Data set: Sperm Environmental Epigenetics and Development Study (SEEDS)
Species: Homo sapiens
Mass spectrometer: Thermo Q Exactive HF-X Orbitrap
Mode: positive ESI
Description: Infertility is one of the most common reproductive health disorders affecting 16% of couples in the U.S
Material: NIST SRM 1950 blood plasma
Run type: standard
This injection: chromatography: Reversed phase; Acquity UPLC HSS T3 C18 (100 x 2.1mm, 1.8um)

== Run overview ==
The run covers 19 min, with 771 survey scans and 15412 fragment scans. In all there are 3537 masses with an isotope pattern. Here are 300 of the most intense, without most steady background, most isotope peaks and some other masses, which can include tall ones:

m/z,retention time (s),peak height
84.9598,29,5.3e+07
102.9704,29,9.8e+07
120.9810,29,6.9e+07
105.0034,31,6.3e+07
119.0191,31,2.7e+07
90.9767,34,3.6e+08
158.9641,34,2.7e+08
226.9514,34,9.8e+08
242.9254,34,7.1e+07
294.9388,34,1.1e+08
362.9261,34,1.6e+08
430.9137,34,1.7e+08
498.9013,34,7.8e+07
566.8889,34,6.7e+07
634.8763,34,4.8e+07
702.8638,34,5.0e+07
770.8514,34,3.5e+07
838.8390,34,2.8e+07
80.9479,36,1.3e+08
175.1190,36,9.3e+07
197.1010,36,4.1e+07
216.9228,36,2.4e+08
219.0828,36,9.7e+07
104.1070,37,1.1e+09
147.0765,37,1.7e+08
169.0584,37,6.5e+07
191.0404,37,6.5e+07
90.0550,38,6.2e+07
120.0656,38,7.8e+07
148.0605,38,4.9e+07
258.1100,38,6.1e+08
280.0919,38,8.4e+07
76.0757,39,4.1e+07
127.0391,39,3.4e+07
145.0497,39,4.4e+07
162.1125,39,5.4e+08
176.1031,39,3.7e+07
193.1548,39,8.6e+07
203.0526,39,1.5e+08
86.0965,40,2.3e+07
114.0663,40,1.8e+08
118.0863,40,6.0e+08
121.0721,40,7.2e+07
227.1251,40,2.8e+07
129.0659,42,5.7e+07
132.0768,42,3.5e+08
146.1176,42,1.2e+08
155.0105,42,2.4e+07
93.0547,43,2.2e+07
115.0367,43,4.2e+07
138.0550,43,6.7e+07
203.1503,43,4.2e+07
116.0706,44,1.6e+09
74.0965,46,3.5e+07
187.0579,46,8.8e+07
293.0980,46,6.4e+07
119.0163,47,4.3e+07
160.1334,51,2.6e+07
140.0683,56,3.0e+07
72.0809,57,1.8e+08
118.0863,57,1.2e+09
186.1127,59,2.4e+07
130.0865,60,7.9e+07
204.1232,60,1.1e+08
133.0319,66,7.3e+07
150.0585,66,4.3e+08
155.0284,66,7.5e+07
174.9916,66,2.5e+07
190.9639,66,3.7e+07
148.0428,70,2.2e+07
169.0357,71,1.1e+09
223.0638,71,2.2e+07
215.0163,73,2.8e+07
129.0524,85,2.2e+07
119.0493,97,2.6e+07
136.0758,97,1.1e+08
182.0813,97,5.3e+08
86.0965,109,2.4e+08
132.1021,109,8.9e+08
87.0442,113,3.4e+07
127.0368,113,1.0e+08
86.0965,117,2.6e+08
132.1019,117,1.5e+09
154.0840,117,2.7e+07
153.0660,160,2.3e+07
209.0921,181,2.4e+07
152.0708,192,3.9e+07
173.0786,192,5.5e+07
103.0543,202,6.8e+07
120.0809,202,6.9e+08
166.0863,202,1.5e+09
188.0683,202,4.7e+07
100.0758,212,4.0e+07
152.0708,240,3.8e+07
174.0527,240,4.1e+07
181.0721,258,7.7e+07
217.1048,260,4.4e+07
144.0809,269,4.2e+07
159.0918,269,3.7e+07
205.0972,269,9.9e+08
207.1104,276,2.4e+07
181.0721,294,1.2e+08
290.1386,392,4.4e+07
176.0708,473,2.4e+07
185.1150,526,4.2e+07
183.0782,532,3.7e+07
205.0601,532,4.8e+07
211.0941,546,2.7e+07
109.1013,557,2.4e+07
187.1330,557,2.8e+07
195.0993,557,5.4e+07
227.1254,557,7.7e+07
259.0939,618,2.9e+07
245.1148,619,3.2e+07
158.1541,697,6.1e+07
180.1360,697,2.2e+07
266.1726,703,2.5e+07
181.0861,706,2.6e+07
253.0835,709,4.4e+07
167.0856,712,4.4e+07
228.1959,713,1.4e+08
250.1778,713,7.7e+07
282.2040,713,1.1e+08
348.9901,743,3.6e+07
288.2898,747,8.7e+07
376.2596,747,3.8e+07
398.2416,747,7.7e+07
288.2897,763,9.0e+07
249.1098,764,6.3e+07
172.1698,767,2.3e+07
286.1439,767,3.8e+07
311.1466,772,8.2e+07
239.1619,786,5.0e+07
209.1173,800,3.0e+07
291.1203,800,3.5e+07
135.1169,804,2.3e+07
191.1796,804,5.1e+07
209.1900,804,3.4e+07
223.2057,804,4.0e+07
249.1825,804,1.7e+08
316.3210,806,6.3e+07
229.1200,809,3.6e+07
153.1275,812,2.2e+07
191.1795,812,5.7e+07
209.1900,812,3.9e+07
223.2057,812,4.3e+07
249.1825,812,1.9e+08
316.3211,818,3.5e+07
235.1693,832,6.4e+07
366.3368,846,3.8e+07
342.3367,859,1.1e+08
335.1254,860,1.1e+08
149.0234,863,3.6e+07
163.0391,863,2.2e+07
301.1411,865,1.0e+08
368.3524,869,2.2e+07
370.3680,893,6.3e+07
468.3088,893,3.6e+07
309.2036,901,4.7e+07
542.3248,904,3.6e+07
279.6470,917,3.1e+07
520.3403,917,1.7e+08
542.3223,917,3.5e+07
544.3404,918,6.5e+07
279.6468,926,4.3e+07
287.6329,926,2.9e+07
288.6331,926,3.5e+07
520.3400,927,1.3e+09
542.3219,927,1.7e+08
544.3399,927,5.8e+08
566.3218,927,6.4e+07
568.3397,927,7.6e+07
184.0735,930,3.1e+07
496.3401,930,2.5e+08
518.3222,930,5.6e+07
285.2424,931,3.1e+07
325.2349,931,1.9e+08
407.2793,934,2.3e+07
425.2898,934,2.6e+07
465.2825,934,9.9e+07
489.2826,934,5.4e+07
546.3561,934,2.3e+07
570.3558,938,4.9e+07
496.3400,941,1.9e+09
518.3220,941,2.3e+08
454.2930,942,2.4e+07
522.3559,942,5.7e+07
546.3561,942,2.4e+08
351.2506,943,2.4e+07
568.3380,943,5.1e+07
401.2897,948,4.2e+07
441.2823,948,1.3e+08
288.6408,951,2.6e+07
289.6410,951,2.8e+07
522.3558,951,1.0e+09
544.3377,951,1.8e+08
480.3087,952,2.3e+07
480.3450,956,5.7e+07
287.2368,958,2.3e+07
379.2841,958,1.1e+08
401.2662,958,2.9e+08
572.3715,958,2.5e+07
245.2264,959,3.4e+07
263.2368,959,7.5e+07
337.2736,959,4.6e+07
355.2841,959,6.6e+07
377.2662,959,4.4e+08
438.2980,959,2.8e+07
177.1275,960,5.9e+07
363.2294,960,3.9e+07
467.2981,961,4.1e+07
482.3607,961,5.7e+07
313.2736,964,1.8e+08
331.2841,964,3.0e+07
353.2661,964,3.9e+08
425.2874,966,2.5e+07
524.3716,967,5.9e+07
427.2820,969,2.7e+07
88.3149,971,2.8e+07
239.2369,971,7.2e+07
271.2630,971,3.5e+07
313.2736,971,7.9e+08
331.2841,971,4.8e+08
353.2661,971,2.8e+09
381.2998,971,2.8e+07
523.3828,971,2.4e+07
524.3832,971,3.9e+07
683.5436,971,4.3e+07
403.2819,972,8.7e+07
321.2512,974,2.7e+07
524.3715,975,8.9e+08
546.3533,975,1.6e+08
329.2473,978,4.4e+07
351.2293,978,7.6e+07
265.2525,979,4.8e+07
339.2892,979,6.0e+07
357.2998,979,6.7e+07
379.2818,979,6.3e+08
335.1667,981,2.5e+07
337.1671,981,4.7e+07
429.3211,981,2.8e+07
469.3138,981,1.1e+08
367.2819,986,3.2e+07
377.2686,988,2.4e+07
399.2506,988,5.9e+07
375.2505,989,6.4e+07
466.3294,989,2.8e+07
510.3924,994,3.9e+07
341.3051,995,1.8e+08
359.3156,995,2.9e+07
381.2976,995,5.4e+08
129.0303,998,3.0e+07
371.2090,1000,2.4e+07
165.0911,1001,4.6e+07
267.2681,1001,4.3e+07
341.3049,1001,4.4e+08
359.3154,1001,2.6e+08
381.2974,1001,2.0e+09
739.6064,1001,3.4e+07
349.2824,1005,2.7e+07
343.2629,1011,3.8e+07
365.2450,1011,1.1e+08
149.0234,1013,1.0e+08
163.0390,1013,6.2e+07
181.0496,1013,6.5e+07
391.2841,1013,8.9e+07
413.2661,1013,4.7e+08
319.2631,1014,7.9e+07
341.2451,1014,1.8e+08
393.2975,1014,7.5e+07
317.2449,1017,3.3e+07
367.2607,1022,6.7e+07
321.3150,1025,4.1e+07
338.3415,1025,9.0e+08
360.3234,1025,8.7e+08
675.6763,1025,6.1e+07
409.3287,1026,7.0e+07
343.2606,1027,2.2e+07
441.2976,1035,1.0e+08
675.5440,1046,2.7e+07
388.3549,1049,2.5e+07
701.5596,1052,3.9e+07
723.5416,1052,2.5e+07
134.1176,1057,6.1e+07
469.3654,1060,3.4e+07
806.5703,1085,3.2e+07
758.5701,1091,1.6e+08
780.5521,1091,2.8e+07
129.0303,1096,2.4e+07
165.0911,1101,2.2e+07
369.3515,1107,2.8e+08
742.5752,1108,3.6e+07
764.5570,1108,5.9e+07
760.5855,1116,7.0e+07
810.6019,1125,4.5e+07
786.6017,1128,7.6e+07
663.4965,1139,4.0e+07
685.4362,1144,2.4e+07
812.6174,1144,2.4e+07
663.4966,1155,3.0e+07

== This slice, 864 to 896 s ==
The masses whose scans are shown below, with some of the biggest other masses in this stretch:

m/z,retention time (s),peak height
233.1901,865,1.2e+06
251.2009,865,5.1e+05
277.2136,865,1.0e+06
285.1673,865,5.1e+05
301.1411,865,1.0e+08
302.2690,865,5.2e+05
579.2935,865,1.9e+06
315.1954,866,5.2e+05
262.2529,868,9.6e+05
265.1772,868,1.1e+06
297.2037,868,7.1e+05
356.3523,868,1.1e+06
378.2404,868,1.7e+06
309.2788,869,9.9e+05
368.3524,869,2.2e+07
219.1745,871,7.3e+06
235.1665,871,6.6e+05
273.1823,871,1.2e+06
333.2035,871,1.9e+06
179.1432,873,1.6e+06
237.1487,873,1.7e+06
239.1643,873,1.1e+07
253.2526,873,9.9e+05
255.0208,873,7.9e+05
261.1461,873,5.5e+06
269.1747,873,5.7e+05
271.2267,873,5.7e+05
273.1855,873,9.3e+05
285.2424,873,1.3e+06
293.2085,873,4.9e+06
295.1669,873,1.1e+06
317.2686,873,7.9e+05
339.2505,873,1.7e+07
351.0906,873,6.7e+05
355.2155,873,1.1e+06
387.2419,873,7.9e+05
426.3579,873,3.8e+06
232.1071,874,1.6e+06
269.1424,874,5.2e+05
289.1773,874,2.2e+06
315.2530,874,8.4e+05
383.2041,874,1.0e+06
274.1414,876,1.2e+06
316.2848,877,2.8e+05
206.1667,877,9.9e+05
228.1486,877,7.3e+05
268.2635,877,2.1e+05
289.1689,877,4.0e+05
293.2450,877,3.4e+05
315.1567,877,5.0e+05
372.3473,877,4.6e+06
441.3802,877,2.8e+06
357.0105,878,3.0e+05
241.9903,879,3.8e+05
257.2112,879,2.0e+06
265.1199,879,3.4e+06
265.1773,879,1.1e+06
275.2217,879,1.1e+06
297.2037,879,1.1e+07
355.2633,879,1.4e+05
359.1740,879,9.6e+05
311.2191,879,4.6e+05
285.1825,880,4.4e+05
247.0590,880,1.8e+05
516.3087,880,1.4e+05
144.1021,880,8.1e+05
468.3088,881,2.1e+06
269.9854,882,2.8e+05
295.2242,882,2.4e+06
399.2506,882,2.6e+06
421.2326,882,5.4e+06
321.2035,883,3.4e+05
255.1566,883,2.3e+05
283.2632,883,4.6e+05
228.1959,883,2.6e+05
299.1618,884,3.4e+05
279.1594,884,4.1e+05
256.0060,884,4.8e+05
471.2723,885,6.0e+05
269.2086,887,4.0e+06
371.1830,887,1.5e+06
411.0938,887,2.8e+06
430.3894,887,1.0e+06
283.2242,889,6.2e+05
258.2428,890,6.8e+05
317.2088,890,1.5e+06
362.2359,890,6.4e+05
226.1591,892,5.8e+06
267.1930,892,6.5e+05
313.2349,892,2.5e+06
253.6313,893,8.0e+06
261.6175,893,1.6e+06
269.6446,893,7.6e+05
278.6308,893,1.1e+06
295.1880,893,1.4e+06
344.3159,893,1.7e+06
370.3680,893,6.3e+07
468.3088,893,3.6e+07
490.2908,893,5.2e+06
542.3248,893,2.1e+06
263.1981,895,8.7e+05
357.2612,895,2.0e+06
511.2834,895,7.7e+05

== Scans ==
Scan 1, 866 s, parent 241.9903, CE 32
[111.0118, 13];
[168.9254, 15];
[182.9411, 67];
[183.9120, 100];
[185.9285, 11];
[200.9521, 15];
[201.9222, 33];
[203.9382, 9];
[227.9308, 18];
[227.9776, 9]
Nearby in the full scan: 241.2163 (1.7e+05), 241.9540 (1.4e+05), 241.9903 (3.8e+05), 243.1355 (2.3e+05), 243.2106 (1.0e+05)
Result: Reads as inorganic or metal-containing ion. Confidence 0.80.

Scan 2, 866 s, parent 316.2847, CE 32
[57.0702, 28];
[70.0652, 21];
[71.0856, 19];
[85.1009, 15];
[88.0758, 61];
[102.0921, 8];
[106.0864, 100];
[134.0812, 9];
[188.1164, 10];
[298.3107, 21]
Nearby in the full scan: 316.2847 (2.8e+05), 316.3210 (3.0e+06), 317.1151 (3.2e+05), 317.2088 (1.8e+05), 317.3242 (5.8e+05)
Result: The ion is C18H38NO3+. Confidence 1.00.
Annotated peaks: m/z 134.0812 C5H12NO3+; m/z 106.0864 C4H12NO2+; m/z 102.0921 C5H12NO+; m/z 88.0758 C4H10NO+; m/z 85.1009 C6H13+; m/z 71.0856 C5H11+; m/z 70.0652 C4H8N+; m/z 57.0702 C4H9+
Possible structures for C18H37NO3 [M+H]+ (probability): N,N-bis(2-hydroxyethyl)tetradecanamide, CCCCCCCCCCCCCC(=O)N(CCO)CCO, p=0.25; other, p=0.75

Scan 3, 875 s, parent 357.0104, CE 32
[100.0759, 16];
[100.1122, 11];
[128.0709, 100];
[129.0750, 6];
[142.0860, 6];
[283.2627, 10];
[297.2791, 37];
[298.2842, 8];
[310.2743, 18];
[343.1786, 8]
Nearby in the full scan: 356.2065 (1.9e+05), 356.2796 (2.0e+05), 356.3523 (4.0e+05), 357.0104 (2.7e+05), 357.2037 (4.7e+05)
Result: Reads as inorganic or metal-containing ion. This scan alone may not settle the call. Confidence 0.78. The spectrum may be mixed.

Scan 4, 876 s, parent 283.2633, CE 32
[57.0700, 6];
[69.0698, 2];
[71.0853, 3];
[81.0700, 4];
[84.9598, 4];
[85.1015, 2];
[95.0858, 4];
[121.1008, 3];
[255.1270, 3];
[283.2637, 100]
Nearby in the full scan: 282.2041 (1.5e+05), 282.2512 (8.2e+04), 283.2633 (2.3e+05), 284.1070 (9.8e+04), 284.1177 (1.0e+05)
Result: The ion is C18H35O2+. Confidence 1.00. Class: Fatty Acyls. May be an in-source fragment.
Annotated peaks: m/z 283.2637 C18H35O2+ precursor; m/z 121.1008 C9H13+; m/z 95.0858 C7H11+; m/z 85.1015 C6H13+; m/z 81.0700 C6H9+; m/z 71.0853 C5H11+; m/z 69.0698 C5H9+; m/z 57.0700 C4H9+

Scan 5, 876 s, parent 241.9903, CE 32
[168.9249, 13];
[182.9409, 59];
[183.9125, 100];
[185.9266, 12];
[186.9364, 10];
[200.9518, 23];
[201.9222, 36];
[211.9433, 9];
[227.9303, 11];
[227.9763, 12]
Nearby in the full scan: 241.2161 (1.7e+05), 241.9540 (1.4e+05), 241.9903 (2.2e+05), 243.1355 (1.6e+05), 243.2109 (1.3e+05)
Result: Reads as inorganic or metal-containing ion. Confidence 0.80.

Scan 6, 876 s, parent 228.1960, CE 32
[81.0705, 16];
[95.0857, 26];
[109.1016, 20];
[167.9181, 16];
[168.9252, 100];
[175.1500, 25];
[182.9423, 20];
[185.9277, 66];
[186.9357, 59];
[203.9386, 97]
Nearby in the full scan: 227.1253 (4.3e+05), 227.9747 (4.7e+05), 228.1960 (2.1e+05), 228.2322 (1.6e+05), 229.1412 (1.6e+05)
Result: Ion formula probably C13H26NO2+. This spectrum alone may not be enough to confirm it. Much of the strong signal is not assigned to this ion. The spectrum may be mixed.

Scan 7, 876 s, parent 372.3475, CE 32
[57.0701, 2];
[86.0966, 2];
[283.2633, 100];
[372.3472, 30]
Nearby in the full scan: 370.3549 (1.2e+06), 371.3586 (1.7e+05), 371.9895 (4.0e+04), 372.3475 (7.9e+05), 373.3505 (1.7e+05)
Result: Likely 2-hexadecanoyloxyethyl-(2-hydroxyethyl)-dimethylazanium, CCCCCCCCCCCCCCCC(=O)OCC[N+](C)(C)CCO or a close isomer (C22H46NO3, [M]+). Confidence 0.72. Class: Organonitrogen compounds.
Annotated peaks: m/z 372.3472 C22H46NO3+ precursor; m/z 283.2633 C18H35O2+ loss of C4H11NO

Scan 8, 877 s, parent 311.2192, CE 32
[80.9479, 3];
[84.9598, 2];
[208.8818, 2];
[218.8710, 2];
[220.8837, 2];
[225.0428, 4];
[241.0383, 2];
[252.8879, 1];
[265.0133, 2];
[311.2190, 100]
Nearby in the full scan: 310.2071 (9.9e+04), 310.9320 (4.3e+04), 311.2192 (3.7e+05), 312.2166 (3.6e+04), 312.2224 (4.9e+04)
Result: Ion formula probably C16H32NaO4+. This scan alone may not settle the call.

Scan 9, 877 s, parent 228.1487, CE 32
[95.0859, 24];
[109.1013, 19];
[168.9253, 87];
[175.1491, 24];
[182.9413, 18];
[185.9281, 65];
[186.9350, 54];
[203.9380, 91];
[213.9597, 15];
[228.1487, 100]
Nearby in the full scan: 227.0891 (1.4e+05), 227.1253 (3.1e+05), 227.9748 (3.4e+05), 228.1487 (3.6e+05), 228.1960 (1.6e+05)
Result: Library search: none. No confident formula. Fragments with one fitting formula: 109.1013 C8H13+, 95.0859 C7H11+. The spectrum may be mixed.

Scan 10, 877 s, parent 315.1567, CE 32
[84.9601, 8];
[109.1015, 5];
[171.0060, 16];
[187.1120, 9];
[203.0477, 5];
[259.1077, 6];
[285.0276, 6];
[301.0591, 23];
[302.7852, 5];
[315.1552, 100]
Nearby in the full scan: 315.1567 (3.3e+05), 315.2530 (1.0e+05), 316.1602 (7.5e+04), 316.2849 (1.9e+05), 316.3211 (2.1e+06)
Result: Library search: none. No confident formula. Fragments with one fitting formula: 109.1015 C8H13+.

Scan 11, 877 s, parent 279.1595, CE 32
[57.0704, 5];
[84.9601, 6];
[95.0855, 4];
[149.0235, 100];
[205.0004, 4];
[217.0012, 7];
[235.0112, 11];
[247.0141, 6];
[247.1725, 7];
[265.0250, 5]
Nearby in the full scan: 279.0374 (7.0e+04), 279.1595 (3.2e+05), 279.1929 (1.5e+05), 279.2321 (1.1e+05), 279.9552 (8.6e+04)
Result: Likely formula C16H22O4 ([M+H]+, ion C16H23O4+). Confidence 0.92. Class: Benzene and substituted derivatives.
Annotated peaks: m/z 149.0235 C8H5O3+; m/z 95.0855 C7H11+; m/z 57.0704 C4H9+
Possible structures for C16H22O4 [M+H]+ (probability): Dibutyl phthalate, CCCCOC(=O)c1ccccc1C(=O)OCCCC, p=0.36; O=C1CCC2(CC1)OOC1(O2)C2CC3CC(C2)CC1C3, p=0.11; Diisobutyl phthalate, CC(C)COC(=O)c1ccccc1C(=O)OCC(C)C, p=0.07; other, p=0.46

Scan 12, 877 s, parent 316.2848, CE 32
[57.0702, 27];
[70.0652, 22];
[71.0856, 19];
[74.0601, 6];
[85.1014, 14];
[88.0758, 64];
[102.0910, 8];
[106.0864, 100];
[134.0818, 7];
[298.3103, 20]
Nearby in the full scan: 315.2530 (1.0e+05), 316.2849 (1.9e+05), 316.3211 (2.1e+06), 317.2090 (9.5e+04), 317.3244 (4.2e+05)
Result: Likely formula C18H37NO3 ([M+H]+, ion C18H38NO3+). Confidence 0.71. The spectrum may be mixed.
Annotated peaks: m/z 134.0818 C5H12NO3+; m/z 106.0864 C4H12NO2+; m/z 102.0910 C5H12NO+; m/z 88.0758 C4H10NO+; m/z 85.1014 C6H13+; m/z 74.0601 C3H8NO+; m/z 71.0856 C5H11+; m/z 70.0652 C4H8N+; m/z 57.0702 C4H9+
Possible structures for C18H37NO3 [M+H]+ (probability): N,N-bis(2-hydroxyethyl)tetradecanamide, CCCCCCCCCCCCCC(=O)N(CCO)CCO, p=0.25; other, p=0.75

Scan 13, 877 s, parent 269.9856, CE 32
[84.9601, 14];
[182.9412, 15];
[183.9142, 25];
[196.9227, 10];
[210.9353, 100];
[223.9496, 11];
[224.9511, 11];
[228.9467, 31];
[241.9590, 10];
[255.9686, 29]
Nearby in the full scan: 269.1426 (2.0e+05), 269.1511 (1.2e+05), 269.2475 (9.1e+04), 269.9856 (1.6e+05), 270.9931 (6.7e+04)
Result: Reads as inorganic or metal-containing ion. Confidence 0.80.

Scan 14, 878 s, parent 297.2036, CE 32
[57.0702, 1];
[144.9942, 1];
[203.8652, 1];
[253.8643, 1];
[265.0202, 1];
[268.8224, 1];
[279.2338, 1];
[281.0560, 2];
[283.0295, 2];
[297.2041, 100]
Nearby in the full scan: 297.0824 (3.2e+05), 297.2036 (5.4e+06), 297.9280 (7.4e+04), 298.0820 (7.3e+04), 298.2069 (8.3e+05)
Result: Reads as siloxane background ion. This scan alone may not settle the call. Confidence 0.93.

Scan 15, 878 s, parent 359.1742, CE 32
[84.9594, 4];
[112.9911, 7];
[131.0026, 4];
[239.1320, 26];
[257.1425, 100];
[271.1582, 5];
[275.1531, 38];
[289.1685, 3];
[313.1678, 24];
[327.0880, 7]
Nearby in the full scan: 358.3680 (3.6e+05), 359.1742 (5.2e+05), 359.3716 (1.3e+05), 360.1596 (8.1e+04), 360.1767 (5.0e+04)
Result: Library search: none. Candidate ion formulas, none certain: C14H33O6P2+, score 0.30. Mass differences fit CH2O2 to 313.1678.

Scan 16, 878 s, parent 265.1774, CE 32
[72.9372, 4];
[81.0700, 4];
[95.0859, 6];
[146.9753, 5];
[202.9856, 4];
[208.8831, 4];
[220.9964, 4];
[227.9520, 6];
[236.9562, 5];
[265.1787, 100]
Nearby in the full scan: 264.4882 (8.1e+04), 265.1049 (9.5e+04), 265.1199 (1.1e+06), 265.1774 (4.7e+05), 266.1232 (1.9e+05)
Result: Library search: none. No confident formula. Fragments with one fitting formula: 95.0859 C7H11+, 81.0700 C6H9+. The spectrum may be mixed.

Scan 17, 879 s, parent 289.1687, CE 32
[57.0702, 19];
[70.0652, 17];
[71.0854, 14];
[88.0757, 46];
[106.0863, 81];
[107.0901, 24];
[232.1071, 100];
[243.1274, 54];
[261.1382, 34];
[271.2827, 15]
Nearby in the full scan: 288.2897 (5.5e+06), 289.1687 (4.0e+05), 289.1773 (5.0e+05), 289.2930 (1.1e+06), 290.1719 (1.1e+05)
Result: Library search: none. No confident formula. Mass differences fit C2H4 to 261.1382, C2H6O to 243.1274. Fragments with one fitting formula: 106.0863 C4H12NO2+, 88.0757 C4H10NO+, 71.0854 C5H11+, 70.0652 C4H8N+, 57.0702 C4H9+. Often a marker: 70.0652 (proline immonium); isomers are possible. The spectrum may be mixed.

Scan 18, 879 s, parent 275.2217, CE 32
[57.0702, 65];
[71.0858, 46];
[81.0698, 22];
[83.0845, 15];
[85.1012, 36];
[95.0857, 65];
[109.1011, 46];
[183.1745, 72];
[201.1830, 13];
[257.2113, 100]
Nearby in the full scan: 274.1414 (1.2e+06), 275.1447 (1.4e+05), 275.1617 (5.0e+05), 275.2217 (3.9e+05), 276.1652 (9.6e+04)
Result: Lipid MG 12:0 (C15H30O4, [M+H]+); chains and positions are not fixed. Confidence 0.92.
Annotated peaks: m/z 257.2113 C15H29O3+ loss of H2O; m/z 183.1745 C12H23O+ loss of C3H8O3; m/z 109.1011 C8H13+; m/z 95.0857 C7H11+; m/z 85.1012 C6H13+; m/z 81.0698 C6H9+; m/z 71.0858 C5H11+; m/z 57.0702 C4H9+

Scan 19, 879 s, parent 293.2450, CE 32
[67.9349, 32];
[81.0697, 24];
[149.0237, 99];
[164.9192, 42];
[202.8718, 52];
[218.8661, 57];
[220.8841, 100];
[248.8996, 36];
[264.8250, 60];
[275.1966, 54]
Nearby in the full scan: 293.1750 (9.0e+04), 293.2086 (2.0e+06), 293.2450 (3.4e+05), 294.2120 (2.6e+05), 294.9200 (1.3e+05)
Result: Reads as inorganic or metal-containing ion. This scan alone may not settle the call. Confidence 0.78. The spectrum may be mixed.

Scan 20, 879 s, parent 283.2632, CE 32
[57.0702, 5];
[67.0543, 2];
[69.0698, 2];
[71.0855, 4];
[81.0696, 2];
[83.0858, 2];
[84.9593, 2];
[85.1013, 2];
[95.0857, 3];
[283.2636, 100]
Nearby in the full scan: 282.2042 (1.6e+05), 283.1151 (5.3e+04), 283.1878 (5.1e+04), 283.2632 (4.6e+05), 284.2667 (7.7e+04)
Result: The ion is C18H35O2+. May be an in-source fragment. Confidence 1.00.
Annotated peaks: m/z 283.2636 C18H35O2+ precursor; m/z 95.0857 C7H11+; m/z 85.1013 C6H13+; m/z 83.0858 C6H11+; m/z 81.0696 C6H9+; m/z 71.0855 C5H11+; m/z 69.0698 C5H9+; m/z 67.0543 C5H7+; m/z 57.0702 C4H9+

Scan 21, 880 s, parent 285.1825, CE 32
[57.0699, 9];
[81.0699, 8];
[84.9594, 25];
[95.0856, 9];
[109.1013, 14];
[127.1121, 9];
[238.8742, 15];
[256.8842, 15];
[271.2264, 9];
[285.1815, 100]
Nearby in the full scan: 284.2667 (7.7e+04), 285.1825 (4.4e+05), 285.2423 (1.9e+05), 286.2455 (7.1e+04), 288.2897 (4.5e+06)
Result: The ion is C17H26NaO2+. This ion alone may not settle the call.

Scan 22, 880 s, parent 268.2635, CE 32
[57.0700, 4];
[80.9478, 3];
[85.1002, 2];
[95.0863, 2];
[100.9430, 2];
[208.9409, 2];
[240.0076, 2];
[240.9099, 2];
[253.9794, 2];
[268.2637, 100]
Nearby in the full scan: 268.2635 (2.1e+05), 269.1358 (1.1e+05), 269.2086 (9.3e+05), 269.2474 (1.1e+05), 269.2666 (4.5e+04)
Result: Ion formula probably C17H34NO+.

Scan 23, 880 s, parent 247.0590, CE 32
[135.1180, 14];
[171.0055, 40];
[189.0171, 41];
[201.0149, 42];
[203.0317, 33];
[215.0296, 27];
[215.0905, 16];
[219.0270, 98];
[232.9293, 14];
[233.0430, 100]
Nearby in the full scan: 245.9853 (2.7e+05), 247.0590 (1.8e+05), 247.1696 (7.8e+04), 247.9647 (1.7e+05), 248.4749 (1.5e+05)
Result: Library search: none. No confident formula. Mass differences fit C2H4 to 219.0270. The spectrum may be mixed.

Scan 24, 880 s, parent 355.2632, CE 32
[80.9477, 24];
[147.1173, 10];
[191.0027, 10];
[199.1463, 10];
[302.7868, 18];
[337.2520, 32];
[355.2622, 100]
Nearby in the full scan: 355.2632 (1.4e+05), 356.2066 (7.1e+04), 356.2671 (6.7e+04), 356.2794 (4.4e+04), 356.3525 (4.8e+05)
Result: Ion formula probably C24H35O2+.

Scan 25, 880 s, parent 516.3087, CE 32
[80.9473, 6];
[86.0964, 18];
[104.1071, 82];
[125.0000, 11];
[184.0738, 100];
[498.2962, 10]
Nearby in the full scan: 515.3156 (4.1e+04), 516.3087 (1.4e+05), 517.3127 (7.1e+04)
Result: Fragments are those of a lysophosphatidylcholine. Mass fits LPC 18:4, C26H46NO7P, as [M+H]+.
Annotated peaks: m/z 184.0738 C5H15NO4P+; m/z 125.0000 C2H6O4P+; m/z 104.1071 C5H14NO+; m/z 86.0964 C5H12N+

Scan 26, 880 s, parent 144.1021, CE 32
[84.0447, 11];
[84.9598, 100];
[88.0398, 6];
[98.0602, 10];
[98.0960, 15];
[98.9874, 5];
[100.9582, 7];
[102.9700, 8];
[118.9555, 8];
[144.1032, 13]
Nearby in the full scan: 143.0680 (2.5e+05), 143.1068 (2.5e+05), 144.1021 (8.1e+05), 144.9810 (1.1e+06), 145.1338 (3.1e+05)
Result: The ion is C7H14NO2+. Much of the strong signal is not assigned to this ion.

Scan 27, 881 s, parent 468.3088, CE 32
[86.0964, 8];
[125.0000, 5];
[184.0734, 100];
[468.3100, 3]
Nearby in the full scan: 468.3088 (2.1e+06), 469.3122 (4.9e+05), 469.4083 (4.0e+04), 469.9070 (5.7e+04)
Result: The ion is C22H47NO7P+. Confidence 1.00. Class: Glycerophospholipids.
Annotated peaks: m/z 468.3100 C22H47NO7P+ precursor; m/z 184.0734 C5H15NO4P+; m/z 125.0000 C2H6O4P+; m/z 86.0964 C5H12N+

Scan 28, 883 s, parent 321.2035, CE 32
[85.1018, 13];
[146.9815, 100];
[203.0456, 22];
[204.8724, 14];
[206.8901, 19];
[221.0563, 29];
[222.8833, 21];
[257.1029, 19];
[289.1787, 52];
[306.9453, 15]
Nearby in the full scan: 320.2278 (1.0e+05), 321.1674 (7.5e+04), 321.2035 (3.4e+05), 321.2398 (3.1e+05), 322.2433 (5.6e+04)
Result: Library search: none. No confident formula. Fragments with one fitting formula: 85.1018 C6H13+. The spectrum may be mixed.

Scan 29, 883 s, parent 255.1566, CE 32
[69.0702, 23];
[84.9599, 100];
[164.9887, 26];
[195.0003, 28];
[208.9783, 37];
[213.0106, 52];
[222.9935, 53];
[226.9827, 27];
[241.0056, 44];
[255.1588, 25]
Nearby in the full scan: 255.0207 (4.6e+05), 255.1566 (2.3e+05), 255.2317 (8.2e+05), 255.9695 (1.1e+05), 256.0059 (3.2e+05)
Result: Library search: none. No confident formula. Fragments with one fitting formula: 69.0702 C5H9+. The spectrum may be mixed.

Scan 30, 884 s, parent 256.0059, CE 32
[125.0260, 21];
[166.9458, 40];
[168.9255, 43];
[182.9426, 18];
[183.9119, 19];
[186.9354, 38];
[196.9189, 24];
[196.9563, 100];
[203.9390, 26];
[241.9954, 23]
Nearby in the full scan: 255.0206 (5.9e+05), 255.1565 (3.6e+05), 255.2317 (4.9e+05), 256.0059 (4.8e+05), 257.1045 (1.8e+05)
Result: Reads as inorganic or metal-containing ion. Confidence 0.80.

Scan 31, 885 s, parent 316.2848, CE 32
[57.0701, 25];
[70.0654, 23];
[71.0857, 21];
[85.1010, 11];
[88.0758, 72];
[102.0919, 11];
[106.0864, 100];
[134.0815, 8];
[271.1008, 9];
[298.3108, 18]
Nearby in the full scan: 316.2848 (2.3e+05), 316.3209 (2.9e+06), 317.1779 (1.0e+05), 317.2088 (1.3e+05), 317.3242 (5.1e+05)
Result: The ion is C18H38NO3+. Confidence 1.00.
Annotated peaks: m/z 134.0815 C5H12NO3+; m/z 106.0864 C4H12NO2+; m/z 102.0919 C5H12NO+; m/z 88.0758 C4H10NO+; m/z 85.1010 C6H13+; m/z 71.0857 C5H11+; m/z 70.0654 C4H8N+; m/z 57.0701 C4H9+
Possible structures for C18H37NO3 [M+H]+ (probability): N,N-bis(2-hydroxyethyl)tetradecanamide, CCCCCCCCCCCCCC(=O)N(CCO)CCO, p=0.25; other, p=0.75

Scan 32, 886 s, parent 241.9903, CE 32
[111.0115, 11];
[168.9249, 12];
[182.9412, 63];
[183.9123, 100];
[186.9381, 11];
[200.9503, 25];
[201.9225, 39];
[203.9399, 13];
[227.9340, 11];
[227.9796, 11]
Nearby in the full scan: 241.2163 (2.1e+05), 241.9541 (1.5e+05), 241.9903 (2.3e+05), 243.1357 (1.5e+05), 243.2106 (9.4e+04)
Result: Reads as inorganic or metal-containing ion. Confidence 0.80.

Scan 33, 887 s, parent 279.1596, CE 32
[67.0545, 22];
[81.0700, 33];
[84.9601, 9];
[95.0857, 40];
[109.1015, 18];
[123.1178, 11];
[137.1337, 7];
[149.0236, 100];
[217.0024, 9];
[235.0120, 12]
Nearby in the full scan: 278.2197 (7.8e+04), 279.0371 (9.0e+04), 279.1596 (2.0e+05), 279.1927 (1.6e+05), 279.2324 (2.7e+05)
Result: Likely formula C16H22O4 ([M+H]+, ion C16H23O4+). Confidence 0.72. The spectrum may be mixed.
Annotated peaks: m/z 149.0236 C8H5O3+; m/z 123.1178 C9H15+; m/z 109.1015 C8H13+; m/z 95.0857 C7H11+; m/z 81.0700 C6H9+; m/z 67.0545 C5H7+
Possible structures for C16H22O4 [M+H]+ (probability): Dibutyl phthalate, CCCCOC(=O)c1ccccc1C(=O)OCCCC, p=0.23; Diisobutyl phthalate, CC(C)COC(=O)c1ccccc1C(=O)OCC(C)C, p=0.07; other, p=0.70

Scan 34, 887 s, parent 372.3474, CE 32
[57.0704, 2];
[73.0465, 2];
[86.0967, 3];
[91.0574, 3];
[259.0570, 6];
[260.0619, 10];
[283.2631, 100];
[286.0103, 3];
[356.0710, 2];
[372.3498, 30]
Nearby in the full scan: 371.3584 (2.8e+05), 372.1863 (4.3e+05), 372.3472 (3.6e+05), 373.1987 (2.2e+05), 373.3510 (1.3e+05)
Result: Likely 2-hexadecanoyloxyethyl-(2-hydroxyethyl)-dimethylazanium, CCCCCCCCCCCCCCCC(=O)OCC[N+](C)(C)CCO or a close isomer (C22H46NO3, [M]+). Confidence 0.71. The spectrum may be mixed.
Annotated peaks: m/z 372.3498 C22H46NO3+ precursor; m/z 283.2631 C18H35O2+ loss of C4H11NO

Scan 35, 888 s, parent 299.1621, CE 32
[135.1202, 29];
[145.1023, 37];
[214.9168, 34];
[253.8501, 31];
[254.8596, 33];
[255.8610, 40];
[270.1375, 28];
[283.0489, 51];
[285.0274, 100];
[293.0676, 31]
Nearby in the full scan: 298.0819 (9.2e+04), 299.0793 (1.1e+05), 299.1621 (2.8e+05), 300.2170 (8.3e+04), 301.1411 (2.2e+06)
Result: Ion formula probably C12H28O6P+. This scan alone may not settle the call.

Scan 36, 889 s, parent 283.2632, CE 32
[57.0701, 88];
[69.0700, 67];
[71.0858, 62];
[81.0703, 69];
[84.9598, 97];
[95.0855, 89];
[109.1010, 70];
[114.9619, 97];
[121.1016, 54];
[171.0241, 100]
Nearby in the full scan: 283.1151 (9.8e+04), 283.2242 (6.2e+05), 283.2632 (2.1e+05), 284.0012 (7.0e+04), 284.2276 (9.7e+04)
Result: The ion is C18H35O2+. May be an in-source fragment. The spectrum may be mixed.

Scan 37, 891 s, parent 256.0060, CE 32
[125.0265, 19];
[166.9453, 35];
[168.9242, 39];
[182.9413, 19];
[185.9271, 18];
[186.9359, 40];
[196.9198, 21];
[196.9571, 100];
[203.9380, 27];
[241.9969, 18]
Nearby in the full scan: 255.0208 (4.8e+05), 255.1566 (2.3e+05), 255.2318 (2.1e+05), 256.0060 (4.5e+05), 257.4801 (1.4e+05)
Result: Reads as inorganic or metal-containing ion. Confidence 0.80.

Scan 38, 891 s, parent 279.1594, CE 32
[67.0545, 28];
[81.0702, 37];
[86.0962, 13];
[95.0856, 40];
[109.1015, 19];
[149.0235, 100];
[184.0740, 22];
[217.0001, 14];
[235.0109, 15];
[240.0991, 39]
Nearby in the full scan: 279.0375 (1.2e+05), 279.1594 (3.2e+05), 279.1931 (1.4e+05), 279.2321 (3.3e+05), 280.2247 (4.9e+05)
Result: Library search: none. No confident formula. Fragments with one fitting formula: 109.1015 C8H13+, 95.0856 C7H11+, 86.0962 C5H12N+, 81.0702 C6H9+, 67.0545 C5H7+. The spectrum may be mixed.

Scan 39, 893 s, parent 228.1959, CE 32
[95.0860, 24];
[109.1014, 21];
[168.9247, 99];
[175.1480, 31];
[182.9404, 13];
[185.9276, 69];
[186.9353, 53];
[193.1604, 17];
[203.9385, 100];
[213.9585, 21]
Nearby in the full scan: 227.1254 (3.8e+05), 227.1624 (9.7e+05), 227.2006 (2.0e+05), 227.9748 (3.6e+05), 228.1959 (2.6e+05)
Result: Ion formula probably C13H26NO2+. This spectrum alone may not be enough to confirm it. Much of the strong signal is not assigned to this ion. The spectrum may be mixed.

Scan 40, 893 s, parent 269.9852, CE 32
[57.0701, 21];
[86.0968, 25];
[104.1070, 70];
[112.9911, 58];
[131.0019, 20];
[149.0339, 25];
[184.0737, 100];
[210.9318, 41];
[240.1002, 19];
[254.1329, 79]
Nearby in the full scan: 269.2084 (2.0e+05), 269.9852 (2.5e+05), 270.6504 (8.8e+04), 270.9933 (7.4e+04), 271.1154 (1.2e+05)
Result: Reads as inorganic or metal-containing ion. This scan alone may not settle the call. Confidence 0.78. The spectrum may be mixed.

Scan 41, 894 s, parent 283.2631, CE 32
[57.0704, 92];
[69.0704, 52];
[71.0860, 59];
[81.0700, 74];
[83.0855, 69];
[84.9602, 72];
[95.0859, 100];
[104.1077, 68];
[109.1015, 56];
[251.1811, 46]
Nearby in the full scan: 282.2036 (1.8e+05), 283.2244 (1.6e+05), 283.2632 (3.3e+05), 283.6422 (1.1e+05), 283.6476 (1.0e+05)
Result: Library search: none. No confident formula. Fragments with one fitting formula: 109.1015 C8H13+, 95.0859 C7H11+, 83.0855 C6H11+, 81.0700 C6H9+, 71.0860 C5H11+, 69.0704 C5H9+, 57.0704 C4H9+. The spectrum may be mixed.

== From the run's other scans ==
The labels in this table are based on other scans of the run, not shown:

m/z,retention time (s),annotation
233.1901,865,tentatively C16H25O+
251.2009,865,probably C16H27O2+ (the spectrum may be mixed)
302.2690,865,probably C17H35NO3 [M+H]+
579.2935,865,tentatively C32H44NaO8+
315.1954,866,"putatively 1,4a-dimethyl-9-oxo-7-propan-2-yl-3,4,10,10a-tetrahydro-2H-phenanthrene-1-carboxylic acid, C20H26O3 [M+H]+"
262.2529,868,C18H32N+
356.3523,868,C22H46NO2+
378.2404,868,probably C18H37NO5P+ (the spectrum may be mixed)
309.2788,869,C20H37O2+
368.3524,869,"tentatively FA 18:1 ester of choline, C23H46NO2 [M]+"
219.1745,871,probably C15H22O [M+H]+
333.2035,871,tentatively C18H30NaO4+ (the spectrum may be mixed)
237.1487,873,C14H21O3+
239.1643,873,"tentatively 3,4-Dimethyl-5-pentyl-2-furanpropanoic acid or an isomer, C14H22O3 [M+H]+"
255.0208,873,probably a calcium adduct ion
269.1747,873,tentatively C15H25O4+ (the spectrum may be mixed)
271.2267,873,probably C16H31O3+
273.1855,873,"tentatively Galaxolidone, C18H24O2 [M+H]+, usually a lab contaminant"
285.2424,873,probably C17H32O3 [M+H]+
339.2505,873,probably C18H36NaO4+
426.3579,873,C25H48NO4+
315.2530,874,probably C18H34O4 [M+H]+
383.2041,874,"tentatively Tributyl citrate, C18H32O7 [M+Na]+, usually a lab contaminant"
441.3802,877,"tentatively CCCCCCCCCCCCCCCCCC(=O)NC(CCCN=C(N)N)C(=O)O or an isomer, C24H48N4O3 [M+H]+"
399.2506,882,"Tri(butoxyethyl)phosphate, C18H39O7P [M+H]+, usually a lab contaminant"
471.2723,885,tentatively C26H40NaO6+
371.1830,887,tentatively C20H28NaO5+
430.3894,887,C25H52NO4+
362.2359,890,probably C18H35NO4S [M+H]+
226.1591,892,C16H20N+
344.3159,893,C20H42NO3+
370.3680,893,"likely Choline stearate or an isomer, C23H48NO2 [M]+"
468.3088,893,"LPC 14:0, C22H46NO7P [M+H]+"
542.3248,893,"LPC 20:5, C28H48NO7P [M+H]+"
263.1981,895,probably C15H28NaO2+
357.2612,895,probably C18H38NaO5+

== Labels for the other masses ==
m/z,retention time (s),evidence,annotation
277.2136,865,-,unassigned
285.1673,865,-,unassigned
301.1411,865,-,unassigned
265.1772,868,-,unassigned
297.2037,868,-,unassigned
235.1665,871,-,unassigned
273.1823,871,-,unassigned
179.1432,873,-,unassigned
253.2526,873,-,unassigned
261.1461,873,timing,"probably [M+Na]+ of the molecule that gives 239.1643 (tentatively 3,4-Dimethyl-5-pentyl-2-furanpropanoic acid or an isomer)"
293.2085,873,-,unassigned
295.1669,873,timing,"probably [M+Na]+ of the molecule that gives 273.1855 (tentatively Galaxolidone), usually a lab contaminant"
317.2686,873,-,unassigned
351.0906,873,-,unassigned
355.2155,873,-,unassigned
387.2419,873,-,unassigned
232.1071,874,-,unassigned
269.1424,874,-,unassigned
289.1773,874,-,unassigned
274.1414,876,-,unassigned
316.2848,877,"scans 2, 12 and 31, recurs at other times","probably C18H37NO3 [M+H]+ (the spectrum may be mixed) (perhaps background, or a peak's tail)"
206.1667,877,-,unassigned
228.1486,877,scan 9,unassigned
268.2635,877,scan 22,tentatively C17H34NO+
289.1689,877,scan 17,unassigned
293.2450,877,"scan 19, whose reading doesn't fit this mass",unassigned
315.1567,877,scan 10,unassigned
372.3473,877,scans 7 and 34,"likely 2-hexadecanoyloxyethyl-(2-hydroxyethyl)-dimethylazanium or an isomer, C22H46NO3 [M]+"
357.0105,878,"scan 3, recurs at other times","probably an inorganic or metal-containing ion (perhaps background, or a peak's tail)"
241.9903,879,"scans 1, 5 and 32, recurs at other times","probably an inorganic or metal-containing ion (perhaps background, or a peak's tail)"
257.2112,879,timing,probably [M+H-H2O]+ of the molecule that gives 275.2217 (MG 12:0)
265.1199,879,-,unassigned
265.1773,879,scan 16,unassigned
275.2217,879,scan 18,"MG 12:0, C15H30O4 [M+H]+"
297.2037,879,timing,probably [M+Na]+ of the molecule that gives 275.2217 (MG 12:0)
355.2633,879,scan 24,tentatively C24H35O2+
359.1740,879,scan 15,unassigned
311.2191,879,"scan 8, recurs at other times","tentatively C16H32NaO4+ (perhaps background, or a peak's tail)"
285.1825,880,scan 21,probably C17H26NaO2+
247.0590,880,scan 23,unassigned
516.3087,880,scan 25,"LPC 18:4, C26H46NO7P [M+H]+"
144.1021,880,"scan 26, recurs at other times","probably C7H14NO2+ (the spectrum may be mixed) (perhaps background, or a peak's tail)"
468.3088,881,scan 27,C22H47NO7P+
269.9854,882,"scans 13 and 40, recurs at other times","probably an inorganic or metal-containing ion (perhaps background, or a peak's tail)"
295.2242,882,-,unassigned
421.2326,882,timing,"probably [M+Na]+ of the molecule that gives 399.2506 (Tri(butoxyethyl)phosphate), usually a lab contaminant"
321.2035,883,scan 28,unassigned
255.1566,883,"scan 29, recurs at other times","unassigned (perhaps background, or a peak's tail)"
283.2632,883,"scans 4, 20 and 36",C18H35O2+
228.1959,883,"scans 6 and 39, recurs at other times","tentatively C13H26NO2+ (the spectrum may be mixed) (perhaps background, or a peak's tail)"
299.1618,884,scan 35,tentatively C12H28O6P+
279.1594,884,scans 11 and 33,probably C16H22O4 [M+H]+
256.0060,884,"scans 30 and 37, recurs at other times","probably an inorganic or metal-containing ion (perhaps background, or a peak's tail)"
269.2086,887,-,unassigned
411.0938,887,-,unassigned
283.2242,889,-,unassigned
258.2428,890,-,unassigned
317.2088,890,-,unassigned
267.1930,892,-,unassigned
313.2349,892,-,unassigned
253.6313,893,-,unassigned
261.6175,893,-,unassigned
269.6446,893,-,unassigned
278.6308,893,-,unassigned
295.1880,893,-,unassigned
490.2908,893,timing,probably [M+Na]+ of the molecule that gives 468.3088 (LPC 14:0)
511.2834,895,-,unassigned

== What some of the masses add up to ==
- At 873 s, 2 masses probably come from one molecule, tentatively 3,4-Dimethyl-5-pentyl-2-furanpropanoic acid or an isomer (C14H22O3): 239.1643 [M+H]+ and 261.1461 [M+Na]+.
- At 873 s, 2 masses probably come from one molecule, tentatively Galaxolidone (C18H24O2), usually a lab contaminant: 273.1855 [M+H]+ and 295.1669 [M+Na]+.
- At 879 s, 3 masses probably come from one molecule, MG 12:0 (C15H30O4): 275.2217 [M+H]+, 297.2037 [M+Na]+ and 257.2112 [M+H-H2O]+.
- At 882 s, 2 masses probably come from one molecule, Tri(butoxyethyl)phosphate (C18H39O7P), usually a lab contaminant: 399.2506 [M+H]+ and 421.2326 [M+Na]+.
- At 893 s, 2 masses probably come from one molecule, LPC 14:0 (C22H46NO7P): 468.3088 [M+H]+ and 490.2908 [M+Na]+.